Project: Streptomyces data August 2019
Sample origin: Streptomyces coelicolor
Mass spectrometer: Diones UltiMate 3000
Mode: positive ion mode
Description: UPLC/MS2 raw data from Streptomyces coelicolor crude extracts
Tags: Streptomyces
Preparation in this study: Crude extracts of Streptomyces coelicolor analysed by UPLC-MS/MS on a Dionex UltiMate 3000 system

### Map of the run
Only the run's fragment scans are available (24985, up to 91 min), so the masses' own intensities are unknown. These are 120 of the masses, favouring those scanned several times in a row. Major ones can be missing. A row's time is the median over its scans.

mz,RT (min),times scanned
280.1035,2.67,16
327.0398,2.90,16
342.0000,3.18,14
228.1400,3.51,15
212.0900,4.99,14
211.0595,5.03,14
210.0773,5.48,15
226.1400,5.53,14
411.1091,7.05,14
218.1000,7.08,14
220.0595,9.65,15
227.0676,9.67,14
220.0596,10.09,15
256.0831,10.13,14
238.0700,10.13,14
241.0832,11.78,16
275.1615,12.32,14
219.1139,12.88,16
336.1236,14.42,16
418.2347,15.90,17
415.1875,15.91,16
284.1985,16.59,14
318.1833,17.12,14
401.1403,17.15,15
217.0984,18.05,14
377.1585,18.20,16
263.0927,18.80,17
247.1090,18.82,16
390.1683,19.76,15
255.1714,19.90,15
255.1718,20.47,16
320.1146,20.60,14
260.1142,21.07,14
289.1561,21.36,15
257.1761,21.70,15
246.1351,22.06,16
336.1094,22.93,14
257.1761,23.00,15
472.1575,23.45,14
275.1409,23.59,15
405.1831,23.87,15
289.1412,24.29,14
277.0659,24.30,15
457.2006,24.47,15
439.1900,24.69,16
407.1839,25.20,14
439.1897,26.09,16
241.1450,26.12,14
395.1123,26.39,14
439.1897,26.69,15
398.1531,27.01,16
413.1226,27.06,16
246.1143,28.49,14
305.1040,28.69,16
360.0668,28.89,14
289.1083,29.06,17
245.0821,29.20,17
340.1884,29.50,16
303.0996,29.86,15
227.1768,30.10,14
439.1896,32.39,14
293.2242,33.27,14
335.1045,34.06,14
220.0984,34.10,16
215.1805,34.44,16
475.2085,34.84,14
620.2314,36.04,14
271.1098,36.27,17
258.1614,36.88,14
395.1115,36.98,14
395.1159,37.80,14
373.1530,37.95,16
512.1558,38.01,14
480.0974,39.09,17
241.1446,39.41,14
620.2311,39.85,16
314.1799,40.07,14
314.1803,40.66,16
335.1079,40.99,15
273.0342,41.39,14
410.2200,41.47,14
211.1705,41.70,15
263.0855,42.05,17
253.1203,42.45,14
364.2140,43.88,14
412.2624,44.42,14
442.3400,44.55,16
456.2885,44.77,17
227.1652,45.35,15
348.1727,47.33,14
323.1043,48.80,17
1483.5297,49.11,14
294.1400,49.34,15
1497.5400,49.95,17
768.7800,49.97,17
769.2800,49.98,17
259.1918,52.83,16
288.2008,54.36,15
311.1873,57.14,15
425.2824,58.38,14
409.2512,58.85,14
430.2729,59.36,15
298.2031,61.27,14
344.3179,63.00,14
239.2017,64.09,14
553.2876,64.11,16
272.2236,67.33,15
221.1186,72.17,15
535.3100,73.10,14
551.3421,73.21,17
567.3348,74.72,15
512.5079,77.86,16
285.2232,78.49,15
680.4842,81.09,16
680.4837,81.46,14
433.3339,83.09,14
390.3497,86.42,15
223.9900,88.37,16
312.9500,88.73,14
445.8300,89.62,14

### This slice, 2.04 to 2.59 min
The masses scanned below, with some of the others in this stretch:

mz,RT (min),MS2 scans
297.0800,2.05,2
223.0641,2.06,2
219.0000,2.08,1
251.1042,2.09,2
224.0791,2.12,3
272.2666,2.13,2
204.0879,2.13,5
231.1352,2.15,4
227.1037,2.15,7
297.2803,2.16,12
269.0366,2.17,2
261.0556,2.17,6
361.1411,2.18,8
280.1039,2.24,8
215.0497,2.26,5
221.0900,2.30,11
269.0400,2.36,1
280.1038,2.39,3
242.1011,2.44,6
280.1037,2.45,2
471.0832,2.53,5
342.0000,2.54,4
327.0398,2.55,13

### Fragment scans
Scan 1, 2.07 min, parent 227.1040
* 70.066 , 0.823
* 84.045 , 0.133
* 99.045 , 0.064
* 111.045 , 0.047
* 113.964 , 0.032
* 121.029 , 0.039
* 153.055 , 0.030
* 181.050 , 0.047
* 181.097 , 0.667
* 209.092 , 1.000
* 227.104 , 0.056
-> Mass differences fit H2O to 209.092, CH2O2 to 181.097. Fragments: 209.092 C10H13N2O3+, 181.097 C9H13N2O2+, 84.045 C4H6NO+, 70.066 C4H8N+. Tentatively Cyclo(Pro-Glu), O=C(O)CCC1NC(=O)C2CCCN2C1=O or a related isomer (C10H14N2O4, [M+H]+).

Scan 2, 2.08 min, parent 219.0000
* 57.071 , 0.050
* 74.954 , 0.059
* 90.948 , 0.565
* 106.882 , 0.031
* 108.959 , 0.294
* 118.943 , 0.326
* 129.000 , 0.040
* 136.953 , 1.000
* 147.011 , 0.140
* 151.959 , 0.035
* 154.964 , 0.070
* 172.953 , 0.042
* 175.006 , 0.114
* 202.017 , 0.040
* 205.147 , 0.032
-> Reads as inorganic or metal-containing ion.

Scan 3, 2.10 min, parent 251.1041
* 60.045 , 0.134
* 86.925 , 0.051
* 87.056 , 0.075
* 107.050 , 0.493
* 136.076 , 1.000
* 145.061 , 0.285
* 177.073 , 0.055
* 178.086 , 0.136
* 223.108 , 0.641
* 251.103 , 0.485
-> Ion C12H15N2O4+, likely [M+H]+ of C12H14N2O4; structure open.
Chance of each structure:
Cyclo-(D-seryl-tyrosyl), O=C1NC(Cc2ccc(O)cc2)C(=O)NC1CO as [M+H]+: 46%
Ser-Tyr, NC(CO)C(=O)NC(Cc1ccc(O)cc1)C(=O)O as [M+H-H2O]+: 5%
not listed: 49%

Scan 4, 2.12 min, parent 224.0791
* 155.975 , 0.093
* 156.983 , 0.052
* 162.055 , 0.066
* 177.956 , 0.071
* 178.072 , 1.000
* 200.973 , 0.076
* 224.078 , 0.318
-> Ion C8H10N5O3+, likely [M+H]+ of C8H9N5O3; structure open.
Chance of each structure for C8H9N5O3 [M+H]+:
2-[(6-oxo-1,7-dihydropurin-2-yl)amino]propanoic acid, CC(Nc1nc2nc[nH]c2c(=O)[nH]1)C(=O)O: 48%
2-[(1-hydroxy-2-oxopropyl)amino]-1,7-dihydropurin-6-one, CC(=O)C(O)Nc1nc2nc[nH]c2c(=O)[nH]1: 5%
not listed: 47%

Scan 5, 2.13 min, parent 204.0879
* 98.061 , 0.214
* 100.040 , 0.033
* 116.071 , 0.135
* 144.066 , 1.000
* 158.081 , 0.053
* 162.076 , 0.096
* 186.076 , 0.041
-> Assigned ions: 162.076 C6H12NO4+, 144.066 C6H10NO3+, 116.071 C5H10NO2+, 98.061 C5H8NO+. Ion C8H14NO5+, likely [M+H]+ of C8H13NO5; structure open.
Chance of each structure for C8H13NO5 [M+H]+:
N2-Acetyl-aminoadipate, CC(=O)NC(CCCC(=O)O)C(=O)O: 26%
not listed: 74%

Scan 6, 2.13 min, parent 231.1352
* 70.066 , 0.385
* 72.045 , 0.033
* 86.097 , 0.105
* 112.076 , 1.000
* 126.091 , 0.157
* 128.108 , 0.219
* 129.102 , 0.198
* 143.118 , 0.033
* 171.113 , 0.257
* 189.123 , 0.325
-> Assigned product ions: 189.123 C8H17N2O3+, 171.113 C8H15N2O2+, 129.102 C6H13N2O+, 128.108 C7H14NO+, 112.076 C6H10NO+, 70.066 C4H8N+. Ion C10H19N2O4+, likely [M+H]+ of C10H18N2O4; structure open.
Chance of each structure for C10H18N2O4 [M+H]+:
N,N'-Diacetyl-lysine, CC(=O)NCCCCC(NC(C)=O)C(=O)O: 16%
COC(=O)C(CCCNC(C)=O)NC(C)=O (in silico): 4%
CCC(=O)NC(CCCNC(C)=O)C(=O)O (in silico): 3%
CCC(=O)NCCCC(NC(C)=O)C(=O)O (in silico): 3%
not listed: 74%

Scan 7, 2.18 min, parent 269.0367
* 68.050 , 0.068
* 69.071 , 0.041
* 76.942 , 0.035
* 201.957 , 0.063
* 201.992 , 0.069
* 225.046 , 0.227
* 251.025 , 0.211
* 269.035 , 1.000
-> Reads as siloxane background ion.

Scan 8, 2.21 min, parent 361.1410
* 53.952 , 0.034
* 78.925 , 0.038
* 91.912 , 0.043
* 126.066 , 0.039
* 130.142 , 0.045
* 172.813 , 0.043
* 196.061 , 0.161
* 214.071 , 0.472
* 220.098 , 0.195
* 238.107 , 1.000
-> Assigned product ions: 238.107 C12H16NO4+, 220.098 C12H14NO3+, 214.071 C9H12NO5+, 196.061 C9H10NO4+. Best ion formula, uncertain: C18H21N2O6+.

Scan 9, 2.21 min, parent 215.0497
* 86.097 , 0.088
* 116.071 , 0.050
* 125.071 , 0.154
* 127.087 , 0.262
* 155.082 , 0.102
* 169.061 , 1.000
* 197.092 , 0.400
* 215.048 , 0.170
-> Best ion formula, uncertain: C8H11N2O3S+.

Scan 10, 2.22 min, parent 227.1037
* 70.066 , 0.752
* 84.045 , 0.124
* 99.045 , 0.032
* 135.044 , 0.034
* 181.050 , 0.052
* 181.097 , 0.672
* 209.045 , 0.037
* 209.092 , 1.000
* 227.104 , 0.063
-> Mass differences fit H2O to 209.092, CH2O2 to 181.097. Tentatively Cyclo(Pro-Glu), O=C(O)CCC1NC(=O)C2CCCN2C1=O or a related isomer (C10H14N2O4, [M+H]+).

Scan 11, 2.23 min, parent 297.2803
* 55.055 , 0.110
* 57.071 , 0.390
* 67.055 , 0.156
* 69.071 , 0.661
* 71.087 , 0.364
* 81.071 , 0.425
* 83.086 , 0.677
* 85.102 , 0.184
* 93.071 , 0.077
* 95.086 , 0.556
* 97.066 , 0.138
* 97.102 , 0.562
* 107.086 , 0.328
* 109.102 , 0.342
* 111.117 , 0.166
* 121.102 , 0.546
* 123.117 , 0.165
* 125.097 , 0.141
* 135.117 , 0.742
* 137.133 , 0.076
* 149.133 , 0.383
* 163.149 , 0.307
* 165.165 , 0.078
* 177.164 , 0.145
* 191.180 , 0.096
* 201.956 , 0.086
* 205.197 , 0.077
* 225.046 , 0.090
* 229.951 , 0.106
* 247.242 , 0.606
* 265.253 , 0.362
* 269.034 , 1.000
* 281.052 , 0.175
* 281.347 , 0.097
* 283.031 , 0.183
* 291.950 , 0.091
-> Mass differences fit CH4O to 265.253. The ion is C19H37O2+.

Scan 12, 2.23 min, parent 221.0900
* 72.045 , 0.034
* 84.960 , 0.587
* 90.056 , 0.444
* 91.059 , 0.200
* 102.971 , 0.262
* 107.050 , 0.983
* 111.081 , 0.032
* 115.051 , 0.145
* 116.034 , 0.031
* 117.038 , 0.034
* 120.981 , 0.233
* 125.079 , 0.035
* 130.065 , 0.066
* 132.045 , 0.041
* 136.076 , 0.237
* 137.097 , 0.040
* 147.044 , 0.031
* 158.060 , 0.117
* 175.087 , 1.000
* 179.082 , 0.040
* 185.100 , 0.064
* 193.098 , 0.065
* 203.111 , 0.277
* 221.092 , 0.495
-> Low-mass fragments fit 115.051 C4H7N2O2+, 107.050 C7H7O+, 90.056 C3H8NO2+.

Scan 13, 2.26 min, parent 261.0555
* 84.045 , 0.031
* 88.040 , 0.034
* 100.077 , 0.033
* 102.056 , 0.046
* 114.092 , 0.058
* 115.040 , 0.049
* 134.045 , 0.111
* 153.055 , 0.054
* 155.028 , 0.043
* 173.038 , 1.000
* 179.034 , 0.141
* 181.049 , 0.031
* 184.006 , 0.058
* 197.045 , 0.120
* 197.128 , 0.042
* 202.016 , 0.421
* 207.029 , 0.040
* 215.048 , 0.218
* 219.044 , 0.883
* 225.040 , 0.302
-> Ion C9H13N2O5S+, likely [M+H]+ of C9H12N2O5S; structure open. Class: Carboxylic acids and derivatives.
Chance of each structure for C9H12N2O5S [M+H]+:
CC(=O)NC(CSCC(C#N)C(=O)O)C(=O)O: 16%
CC(=O)NC(CSC1CC(=O)NC1=O)C(=O)O (in silico): 5%
not listed: 79%

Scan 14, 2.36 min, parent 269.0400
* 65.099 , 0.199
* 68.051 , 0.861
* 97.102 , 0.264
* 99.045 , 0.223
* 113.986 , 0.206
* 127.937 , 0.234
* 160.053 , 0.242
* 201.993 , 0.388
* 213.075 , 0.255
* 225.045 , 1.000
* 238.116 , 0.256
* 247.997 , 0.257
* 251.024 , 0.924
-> Low-mass fragments fit 99.045 C5H7O2+, 68.051 C4H6N+.

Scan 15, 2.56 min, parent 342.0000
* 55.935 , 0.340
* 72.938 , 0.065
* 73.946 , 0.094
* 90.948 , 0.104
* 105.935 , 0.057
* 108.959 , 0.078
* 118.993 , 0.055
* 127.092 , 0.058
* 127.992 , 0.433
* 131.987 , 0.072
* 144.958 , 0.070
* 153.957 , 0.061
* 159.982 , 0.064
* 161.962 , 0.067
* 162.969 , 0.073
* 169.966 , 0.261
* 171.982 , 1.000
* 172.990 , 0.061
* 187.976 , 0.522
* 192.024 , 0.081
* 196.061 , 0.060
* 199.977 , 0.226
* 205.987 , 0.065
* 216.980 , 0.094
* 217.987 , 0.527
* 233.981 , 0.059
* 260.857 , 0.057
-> Reads as inorganic or metal-containing ion.

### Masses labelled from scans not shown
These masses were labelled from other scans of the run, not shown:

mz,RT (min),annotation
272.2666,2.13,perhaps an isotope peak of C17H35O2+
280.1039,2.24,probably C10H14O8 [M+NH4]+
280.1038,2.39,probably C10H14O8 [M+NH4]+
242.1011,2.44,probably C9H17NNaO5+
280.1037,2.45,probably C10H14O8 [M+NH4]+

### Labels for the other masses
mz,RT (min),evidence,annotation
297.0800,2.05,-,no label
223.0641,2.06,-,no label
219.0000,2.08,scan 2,probably an inorganic or metal-containing ion
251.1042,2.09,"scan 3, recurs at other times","probably C12H14N2O4 [M+H]+ (perhaps background, or a peak's tail)"
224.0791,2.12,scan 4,probably C8H9N5O3 [M+H]+
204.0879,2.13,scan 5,probably C8H13NO5 [M+H]+
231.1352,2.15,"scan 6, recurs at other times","probably C10H18N2O4 [M+H]+ (perhaps background, or a peak's tail)"
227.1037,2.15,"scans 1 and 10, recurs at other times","tentatively Cyclo(Pro-Glu) or an isomer, C10H14N2O4 [M+H]+ (perhaps background, or a peak's tail)"
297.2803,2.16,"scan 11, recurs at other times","C19H37O2+ (perhaps background, or a peak's tail)"
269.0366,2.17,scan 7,probably a siloxane background ion
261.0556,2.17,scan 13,probably C9H12N2O5S [M+H]+
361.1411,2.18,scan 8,tentatively C18H21N2O6+
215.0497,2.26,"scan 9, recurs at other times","tentatively C8H11N2O3S+ (perhaps background, or a peak's tail)"
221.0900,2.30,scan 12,no label
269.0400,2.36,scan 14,no label
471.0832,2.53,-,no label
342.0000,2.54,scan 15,probably an inorganic or metal-containing ion
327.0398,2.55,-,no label